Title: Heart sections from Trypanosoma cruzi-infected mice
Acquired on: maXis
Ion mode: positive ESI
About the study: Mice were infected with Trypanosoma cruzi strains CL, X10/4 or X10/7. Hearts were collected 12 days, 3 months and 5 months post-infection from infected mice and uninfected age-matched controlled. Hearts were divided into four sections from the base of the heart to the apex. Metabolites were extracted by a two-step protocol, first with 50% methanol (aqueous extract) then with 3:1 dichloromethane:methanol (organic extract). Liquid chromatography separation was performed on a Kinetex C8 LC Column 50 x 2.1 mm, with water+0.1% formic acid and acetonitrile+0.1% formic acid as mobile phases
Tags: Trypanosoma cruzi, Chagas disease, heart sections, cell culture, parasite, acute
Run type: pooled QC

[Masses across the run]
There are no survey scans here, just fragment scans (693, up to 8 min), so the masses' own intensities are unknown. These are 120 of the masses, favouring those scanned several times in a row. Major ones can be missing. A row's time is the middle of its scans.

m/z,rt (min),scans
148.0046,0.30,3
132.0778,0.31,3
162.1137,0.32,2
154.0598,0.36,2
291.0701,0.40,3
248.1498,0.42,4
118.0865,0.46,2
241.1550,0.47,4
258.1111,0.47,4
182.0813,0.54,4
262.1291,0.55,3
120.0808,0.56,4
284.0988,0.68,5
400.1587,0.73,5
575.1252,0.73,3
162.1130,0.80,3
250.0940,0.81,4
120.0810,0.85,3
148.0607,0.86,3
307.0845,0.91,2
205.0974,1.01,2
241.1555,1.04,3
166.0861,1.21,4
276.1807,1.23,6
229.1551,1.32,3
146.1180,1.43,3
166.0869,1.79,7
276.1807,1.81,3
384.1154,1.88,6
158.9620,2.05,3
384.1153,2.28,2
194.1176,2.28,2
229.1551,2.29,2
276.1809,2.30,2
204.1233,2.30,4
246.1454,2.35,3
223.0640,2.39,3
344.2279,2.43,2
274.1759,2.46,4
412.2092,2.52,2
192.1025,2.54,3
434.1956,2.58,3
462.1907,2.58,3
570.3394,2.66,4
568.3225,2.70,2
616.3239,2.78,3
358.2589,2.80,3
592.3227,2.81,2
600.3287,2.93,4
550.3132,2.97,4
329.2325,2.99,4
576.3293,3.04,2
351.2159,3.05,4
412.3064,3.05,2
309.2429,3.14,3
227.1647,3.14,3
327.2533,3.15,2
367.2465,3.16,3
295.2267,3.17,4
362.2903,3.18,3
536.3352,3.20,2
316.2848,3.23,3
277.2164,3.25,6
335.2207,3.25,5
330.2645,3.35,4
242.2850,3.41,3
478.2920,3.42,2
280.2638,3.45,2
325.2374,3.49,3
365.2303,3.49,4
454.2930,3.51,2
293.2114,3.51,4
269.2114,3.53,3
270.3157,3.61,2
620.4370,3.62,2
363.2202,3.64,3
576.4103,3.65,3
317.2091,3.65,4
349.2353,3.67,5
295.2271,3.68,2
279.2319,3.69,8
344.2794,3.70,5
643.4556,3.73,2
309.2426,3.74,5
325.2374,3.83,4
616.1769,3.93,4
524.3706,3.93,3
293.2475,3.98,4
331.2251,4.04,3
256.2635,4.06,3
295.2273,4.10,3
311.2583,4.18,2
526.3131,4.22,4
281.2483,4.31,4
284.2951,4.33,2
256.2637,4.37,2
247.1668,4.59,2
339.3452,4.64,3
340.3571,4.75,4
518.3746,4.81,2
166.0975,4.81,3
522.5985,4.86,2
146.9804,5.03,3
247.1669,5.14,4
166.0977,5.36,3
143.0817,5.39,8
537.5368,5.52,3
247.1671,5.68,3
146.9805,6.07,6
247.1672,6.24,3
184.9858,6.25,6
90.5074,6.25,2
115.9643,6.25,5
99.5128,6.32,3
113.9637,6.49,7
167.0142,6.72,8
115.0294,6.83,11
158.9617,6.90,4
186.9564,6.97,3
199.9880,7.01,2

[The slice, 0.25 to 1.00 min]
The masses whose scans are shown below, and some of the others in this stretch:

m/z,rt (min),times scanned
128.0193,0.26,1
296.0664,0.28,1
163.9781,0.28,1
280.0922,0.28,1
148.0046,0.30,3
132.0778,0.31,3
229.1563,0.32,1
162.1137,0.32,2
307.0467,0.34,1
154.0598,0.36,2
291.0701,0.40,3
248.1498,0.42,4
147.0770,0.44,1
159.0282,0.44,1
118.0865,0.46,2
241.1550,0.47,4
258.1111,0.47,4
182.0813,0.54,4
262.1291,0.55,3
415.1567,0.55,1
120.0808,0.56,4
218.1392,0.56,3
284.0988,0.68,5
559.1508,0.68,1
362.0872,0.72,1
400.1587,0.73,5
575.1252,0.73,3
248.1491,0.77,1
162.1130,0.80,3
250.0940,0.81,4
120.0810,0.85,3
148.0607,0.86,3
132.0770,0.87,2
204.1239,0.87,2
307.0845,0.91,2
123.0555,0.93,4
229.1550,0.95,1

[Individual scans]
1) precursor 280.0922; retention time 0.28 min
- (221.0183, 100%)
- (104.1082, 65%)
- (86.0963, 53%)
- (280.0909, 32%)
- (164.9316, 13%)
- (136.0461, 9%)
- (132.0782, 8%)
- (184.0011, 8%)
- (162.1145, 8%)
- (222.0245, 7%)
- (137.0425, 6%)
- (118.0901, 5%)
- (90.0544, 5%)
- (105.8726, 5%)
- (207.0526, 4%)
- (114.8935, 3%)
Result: Glycero-3-phosphocholine, C[N+](C)(C)CCOP(=O)([O-])OCC(O)CO; C8H20NO6P, [M+Na]+. No standard was run.
Structure candidates for C8H20NO6P [M+Na]+, most likely first: Glycero-3-phosphocholine, C[N+](C)(C)CCOP(=O)([O-])OCC(O)CO (0.94) | other (0.06)
Annotated peaks: 280.0909: C8H20NNaO6P+ precursor | 221.0183: C5H11NaO6P+ from *CCOP(=O)([O-])OCC(O)CO | 104.1082: C5H14NO+ choline | 90.0544: C3H8NO2+ | 86.0963: C5H12N+

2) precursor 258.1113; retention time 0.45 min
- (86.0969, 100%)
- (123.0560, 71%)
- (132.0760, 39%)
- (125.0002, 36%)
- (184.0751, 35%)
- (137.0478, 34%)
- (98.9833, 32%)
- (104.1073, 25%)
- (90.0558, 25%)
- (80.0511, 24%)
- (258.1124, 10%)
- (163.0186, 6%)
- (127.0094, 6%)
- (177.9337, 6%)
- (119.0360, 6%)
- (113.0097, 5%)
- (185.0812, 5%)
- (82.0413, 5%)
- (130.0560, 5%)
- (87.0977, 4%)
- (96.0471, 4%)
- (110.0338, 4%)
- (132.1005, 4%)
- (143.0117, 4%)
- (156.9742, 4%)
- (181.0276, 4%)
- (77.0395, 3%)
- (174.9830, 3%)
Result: The ion is C8H21NO6P+.
Annotated peaks: 258.1124: C8H21NO6P+ precursor | 184.0751: C5H15NO4P+ loss of C3H6O2 | 181.0276: C5H10O5P+ | 143.0117: C2H8O5P+ | 132.1005: C6H14NO2+ | 125.0002: C2H6O4P+ | 104.1073: C5H14NO+ | 98.9833: H4O4P+ | 90.0558: C3H8NO2+ | 86.0969: C5H12N+ | 80.0511: C5H6N+

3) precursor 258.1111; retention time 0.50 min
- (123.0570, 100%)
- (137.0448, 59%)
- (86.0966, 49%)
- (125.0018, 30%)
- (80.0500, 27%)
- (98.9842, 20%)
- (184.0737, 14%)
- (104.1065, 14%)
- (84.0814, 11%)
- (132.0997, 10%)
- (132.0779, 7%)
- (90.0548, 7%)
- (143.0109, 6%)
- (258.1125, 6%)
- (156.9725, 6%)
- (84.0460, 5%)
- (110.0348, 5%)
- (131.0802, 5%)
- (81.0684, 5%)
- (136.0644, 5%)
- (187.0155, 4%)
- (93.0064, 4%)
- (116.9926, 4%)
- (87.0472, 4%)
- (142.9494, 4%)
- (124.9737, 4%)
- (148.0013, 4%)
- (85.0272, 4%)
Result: The ion is C8H21NO6P+.
Annotated peaks: 258.1125: C8H21NO6P+ precursor | 184.0737: C5H15NO4P+ loss of C3H6O2 | 143.0109: C2H8O5P+ | 104.1065: C5H14NO+ | 98.9842: H4O4P+ | 90.0548: C3H8NO2+ | 86.0966: C5H12N+ | 84.0814: C5H10N+ | 84.0460: C4H6NO+ | 81.0684: C6H9+ | 80.0500: C5H6N+

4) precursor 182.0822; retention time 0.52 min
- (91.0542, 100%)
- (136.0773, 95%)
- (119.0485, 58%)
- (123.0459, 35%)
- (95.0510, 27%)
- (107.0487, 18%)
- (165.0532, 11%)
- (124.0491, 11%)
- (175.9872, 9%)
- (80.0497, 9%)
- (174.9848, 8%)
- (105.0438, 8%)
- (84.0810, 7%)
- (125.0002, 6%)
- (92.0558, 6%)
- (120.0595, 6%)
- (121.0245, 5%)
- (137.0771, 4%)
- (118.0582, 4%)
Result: [M+H]+ of Tyrosine (C9H11NO3); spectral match. NC(Cc1ccc(O)cc1)C(=O)O Could also be 3-Hydroxyphenylalanine (NC(Cc1cccc(O)c1)C(=O)O).
Annotated peaks: 165.0532: C9H9O3+ loss of NH3 | 136.0773: C8H10NO+ loss of CH2O2 | 123.0459: C7H7O2+ loss of C2H5NO | 119.0485: C8H7O+ loss of CH5NO2 | 107.0487: C7H7O+ loss of C2H5NO2 | 91.0542: C7H7+ loss of C2H5NO3

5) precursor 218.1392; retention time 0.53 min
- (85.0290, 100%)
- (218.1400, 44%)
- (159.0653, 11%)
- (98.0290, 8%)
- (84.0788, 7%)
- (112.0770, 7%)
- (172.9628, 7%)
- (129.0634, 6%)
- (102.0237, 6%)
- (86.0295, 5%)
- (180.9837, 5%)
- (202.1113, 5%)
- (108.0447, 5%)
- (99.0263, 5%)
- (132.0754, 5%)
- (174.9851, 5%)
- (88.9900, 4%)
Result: The ion is C10H20NO4+.
Annotated peaks: 218.1400: C10H20NO4+ precursor | 159.0653: C7H11O4+ loss of C3H9N | 112.0770: C6H10NO+ | 108.0447: C6H6NO+ | 85.0290: C4H5O2+

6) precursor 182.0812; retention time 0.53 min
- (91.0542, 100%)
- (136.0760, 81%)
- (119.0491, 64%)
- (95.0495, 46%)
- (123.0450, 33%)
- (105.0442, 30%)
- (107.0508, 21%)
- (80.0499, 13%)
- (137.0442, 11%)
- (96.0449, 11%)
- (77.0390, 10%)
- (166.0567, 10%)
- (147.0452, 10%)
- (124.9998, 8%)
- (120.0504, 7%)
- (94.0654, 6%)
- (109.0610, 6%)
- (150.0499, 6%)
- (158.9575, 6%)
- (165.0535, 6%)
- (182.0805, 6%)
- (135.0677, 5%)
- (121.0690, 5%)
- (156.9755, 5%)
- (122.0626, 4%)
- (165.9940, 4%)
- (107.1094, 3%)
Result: [M+H]+, C9H11NO3, c1(CC(N)C(=O)O)ccc(O)cc1, Tyrosine [level 2].
Annotated peaks: 182.0805: C9H12NO3+ precursor | 165.0535: C9H9O3+ loss of NH3 | 147.0452: C9H7O2+ loss of H2O + NH3 | 136.0760: C8H10NO+ tyrosine immonium | 123.0450: C7H7O2+ loss of C2H5NO | 119.0491: C8H7O+ loss of CH5NO2 | 107.0508: C7H7O+ hydroxybenzyl | 95.0495: C6H7O+ from *c1ccc(O)cc1 | 91.0542: C7H7+ benzyl/tropylium | 77.0390: C6H5+ phenyl

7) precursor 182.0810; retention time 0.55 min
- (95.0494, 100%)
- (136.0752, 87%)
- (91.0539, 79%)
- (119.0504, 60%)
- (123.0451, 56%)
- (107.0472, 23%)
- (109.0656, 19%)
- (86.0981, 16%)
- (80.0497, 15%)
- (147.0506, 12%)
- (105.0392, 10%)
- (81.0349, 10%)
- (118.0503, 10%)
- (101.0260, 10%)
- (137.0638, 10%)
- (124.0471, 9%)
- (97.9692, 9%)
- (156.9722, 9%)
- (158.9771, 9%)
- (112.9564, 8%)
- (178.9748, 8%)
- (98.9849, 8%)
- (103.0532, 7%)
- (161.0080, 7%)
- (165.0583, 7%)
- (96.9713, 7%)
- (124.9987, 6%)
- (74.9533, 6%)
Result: Formula C9H11NO3, ion [M+H]+. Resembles Tyrosine (NC(Cc1ccc(O)cc1)C(=O)O) but not peak for peak; possibly an isomer.
Annotated peaks: 136.0752: C8H10NO+ loss of CH2O2 | 123.0451: C7H7O2+ loss of C2H5NO | 119.0504: C8H7O+ loss of CH5NO2 | 109.0656: C7H9O+ loss of C2H3NO2 | 103.0532: C8H7+ loss of CH5NO3 | 95.0494: C6H7O+ loss of C3H5NO2 | 91.0539: C7H7+ loss of C2H5NO3

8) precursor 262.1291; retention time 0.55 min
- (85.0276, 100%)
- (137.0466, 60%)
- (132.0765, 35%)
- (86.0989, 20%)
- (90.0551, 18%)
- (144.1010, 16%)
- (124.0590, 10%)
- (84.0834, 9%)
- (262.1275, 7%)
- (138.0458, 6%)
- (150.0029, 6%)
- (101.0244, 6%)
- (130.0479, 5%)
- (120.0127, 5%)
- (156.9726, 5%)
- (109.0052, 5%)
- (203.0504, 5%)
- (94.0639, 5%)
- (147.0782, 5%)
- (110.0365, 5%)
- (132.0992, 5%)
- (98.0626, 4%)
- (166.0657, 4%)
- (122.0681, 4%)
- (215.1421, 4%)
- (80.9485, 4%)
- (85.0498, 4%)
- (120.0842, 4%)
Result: Level 3: CAR 4:1;O2 | C11H19NO6 | [M+H]+.
Annotated peaks: 262.1275: C11H20NO6+ precursor | 150.0029: C3H4NO6+ | 144.1010: C7H14NO2+ | 124.0590: C3H10NO4+ | 101.0244: C4H5O3+ | 94.0639: C6H8N+ | 90.0551: C3H8NO2+ | 85.0276: C4H5O2+

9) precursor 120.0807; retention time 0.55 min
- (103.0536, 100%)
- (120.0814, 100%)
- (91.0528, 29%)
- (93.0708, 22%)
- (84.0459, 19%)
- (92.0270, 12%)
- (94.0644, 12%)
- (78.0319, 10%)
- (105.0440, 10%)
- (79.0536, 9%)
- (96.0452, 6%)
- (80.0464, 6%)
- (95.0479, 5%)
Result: The ion is C8H10N+.
Annotated peaks: 120.0814: C8H10N+ precursor | 103.0536: C8H7+ loss of NH3 | 94.0644: C6H8N+ loss of C2H2 | 93.0708: C7H9+ loss of HCN | 91.0528: C7H7+ loss of CH3N | 79.0536: C6H7+ loss of C2H3N

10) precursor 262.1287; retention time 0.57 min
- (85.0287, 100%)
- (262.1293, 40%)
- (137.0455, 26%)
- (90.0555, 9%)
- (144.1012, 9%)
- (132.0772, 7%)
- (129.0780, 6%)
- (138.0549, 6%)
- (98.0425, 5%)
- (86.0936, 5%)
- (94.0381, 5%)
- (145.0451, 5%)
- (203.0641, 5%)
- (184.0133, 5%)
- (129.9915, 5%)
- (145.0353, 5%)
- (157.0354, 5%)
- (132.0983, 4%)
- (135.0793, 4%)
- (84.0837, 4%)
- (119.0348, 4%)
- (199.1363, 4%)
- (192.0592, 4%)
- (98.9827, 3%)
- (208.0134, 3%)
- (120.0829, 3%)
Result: acylcarnitine; CAR 4:1;O2; C11H19NO6; [M+H]+.
Annotated peaks: 262.1293: C11H20NO6+ precursor | 144.1012: C7H14NO2+ | 138.0549: C7H8NO2+ | 137.0455: C4H9O5+ | 135.0793: C9H11O+ | 90.0555: C3H8NO2+ | 85.0287: C4H5O2+

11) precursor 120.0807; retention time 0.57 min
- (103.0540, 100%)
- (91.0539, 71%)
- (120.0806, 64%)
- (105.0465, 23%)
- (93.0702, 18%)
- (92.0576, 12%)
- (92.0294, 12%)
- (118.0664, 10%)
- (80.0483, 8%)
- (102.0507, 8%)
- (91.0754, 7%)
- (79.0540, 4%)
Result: The ion is C8H10N+.
Annotated peaks: 120.0806: C8H10N+ precursor | 103.0540: C8H7+ loss of NH3 | 93.0702: C7H9+ loss of HCN | 91.0539: C7H7+ loss of CH3N | 80.0483: C5H6N+ loss of C3H4

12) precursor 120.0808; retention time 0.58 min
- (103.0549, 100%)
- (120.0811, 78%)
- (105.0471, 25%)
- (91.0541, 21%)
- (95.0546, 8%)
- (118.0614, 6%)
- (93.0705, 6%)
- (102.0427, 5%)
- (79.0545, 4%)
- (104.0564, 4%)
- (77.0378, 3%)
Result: The ion is C8H10N+.
Annotated peaks: 120.0811: C8H10N+ precursor | 103.0549: C8H7+ loss of NH3 | 93.0705: C7H9+ loss of HCN | 91.0541: C7H7+ loss of CH3N | 79.0545: C6H7+ loss of C2H3N

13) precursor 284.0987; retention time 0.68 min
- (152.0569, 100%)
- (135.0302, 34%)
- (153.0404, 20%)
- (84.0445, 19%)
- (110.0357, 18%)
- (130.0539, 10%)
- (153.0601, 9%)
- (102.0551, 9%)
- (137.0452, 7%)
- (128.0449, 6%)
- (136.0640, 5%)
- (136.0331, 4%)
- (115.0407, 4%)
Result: Formula C10H13N5O5, ion [M+H]+. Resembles Guanosine (Nc1nc2c(ncn2C2OC(CO)C(O)C2O)c(=O)[nH]1) but not peak for peak; possibly an isomer.
Annotated peaks: 153.0404: C5H5N4O2+ | 152.0569: C5H6N5O+ | 128.0449: C4H6N3O2+ | 110.0357: C4H4N3O+

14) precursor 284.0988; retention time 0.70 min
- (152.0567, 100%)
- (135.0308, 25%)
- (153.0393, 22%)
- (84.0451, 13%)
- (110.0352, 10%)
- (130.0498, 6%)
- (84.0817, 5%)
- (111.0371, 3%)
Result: Ion C10H14N5O5+, likely [M+H]+ of C10H13N5O5; structure open.
Structure candidates for C10H13N5O5 [M+H]+, most likely first: Guanosine, Nc1nc2c(ncn2C2OC(CO)C(O)C2O)c(=O)[nH]1 (0.41) | other (0.59)
Annotated peaks: 153.0393: C5H5N4O2+ | 152.0567: C5H6N5O+ | 135.0308: C5H3N4O+ | 130.0498: C5H8NO3+ | 110.0352: C4H4N3O+ | 84.0817: C5H10N+ | 84.0451: C4H6NO+

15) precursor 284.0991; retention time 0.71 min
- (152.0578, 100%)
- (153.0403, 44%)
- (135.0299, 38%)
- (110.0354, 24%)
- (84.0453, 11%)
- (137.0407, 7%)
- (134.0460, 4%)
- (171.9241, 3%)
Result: Ion C10H14N5O5+, likely [M+H]+ of C10H13N5O5; structure open. Class: Purine nucleosides.
Structure candidates for C10H13N5O5 [M+H]+, most likely first: Guanosine, Nc1nc2c(ncn2C2OC(CO)C(O)C2O)c(=O)[nH]1 (0.41) | other (0.59)
Annotated peaks: 153.0403: C5H5N4O2+ | 152.0578: C5H6N5O+ | 110.0354: C4H4N3O+ | 84.0453: C4H6NO+

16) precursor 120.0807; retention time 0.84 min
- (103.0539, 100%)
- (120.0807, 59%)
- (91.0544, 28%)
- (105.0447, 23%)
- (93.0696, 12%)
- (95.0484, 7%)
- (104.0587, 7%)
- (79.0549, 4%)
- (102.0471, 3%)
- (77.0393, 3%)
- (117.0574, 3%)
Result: The ion is C8H10N+.
Annotated peaks: 120.0807: C8H10N+ precursor | 103.0539: C8H7+ loss of NH3 | 93.0696: C7H9+ loss of HCN | 91.0544: C7H7+ loss of CH3N

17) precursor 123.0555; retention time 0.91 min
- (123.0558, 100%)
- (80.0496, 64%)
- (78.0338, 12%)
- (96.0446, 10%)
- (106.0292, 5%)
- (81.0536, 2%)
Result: The ion is C6H7N2O+.
Annotated peaks: 123.0558: C6H7N2O+ precursor | 106.0292: C6H4NO+ loss of NH3 | 96.0446: C5H6NO+ loss of HCN | 80.0496: C5H6N+ loss of HNCO | 78.0338: C5H4N+ loss of CH3NO

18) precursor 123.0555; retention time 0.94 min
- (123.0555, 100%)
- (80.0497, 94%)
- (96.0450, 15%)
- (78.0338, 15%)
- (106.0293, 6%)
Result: The ion is C6H7N2O+.
Annotated peaks: 123.0555: C6H7N2O+ precursor | 106.0293: C6H4NO+ loss of NH3 | 96.0450: C5H6NO+ loss of HCN | 80.0497: C5H6N+ loss of HNCO | 78.0338: C5H4N+ loss of CH3NO

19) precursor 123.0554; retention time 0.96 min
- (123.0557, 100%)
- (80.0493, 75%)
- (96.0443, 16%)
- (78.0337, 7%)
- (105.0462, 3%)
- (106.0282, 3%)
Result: The ion is C6H7N2O+.
Annotated peaks: 123.0557: C6H7N2O+ precursor | 105.0462: C6H5N2+ loss of H2O | 96.0443: C5H6NO+ loss of HCN | 80.0493: C5H6N+ loss of HNCO | 78.0337: C5H4N+ loss of CH3NO

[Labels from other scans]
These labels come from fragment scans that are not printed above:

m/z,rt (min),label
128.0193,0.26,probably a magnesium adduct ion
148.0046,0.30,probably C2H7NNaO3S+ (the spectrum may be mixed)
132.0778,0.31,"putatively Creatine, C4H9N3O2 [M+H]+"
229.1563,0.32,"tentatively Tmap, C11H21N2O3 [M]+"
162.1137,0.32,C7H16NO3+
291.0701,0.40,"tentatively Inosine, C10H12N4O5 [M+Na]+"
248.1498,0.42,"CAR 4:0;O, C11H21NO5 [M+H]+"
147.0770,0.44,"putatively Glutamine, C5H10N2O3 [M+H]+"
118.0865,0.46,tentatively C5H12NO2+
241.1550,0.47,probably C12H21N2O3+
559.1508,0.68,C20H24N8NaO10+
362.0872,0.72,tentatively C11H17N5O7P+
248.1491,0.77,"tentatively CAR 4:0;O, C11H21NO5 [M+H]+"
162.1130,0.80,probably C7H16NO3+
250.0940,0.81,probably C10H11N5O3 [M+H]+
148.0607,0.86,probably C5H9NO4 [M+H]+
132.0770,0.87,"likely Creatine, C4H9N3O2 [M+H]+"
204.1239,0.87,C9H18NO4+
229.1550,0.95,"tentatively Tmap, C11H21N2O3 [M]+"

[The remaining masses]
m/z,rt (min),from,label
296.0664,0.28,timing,probably [M+K]+ of the molecule that gives 280.0922 (Glycero-3-phosphocholine)
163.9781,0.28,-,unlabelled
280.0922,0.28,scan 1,"Glycero-3-phosphocholine, C8H20NO6P [M+Na]+"
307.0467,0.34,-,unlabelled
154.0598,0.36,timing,probably [M+Na]+ of the molecule that gives 132.0778 (putatively Creatine)
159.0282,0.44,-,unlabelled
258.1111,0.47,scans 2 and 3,C8H21NO6P+
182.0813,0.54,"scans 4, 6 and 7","putatively Tyrosine or an isomer, C9H11NO3 [M+H]+"
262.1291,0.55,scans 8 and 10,"CAR 4:1;O2, C11H19NO6 [M+H]+"
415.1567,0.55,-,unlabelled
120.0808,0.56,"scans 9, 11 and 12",C8H10N+
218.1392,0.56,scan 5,C10H20NO4+
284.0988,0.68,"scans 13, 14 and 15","tentatively Guanosine or an isomer, C10H13N5O5 [M+H]+"
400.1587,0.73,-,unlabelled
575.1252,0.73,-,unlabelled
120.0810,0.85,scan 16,C8H10N+
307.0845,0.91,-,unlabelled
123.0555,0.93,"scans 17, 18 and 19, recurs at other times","C6H7N2O+ (perhaps background, or a peak's tail)"

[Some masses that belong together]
- At 0.28 min, 2 masses probably come from one molecule, Glycero-3-phosphocholine (C8H20NO6P): 280.0922 [M+Na]+ and 296.0664 [M+K]+.
- At 0.31 min, 2 masses probably come from one molecule, putatively Creatine (C4H9N3O2): 132.0778 [M+H]+ and 154.0598 [M+Na]+.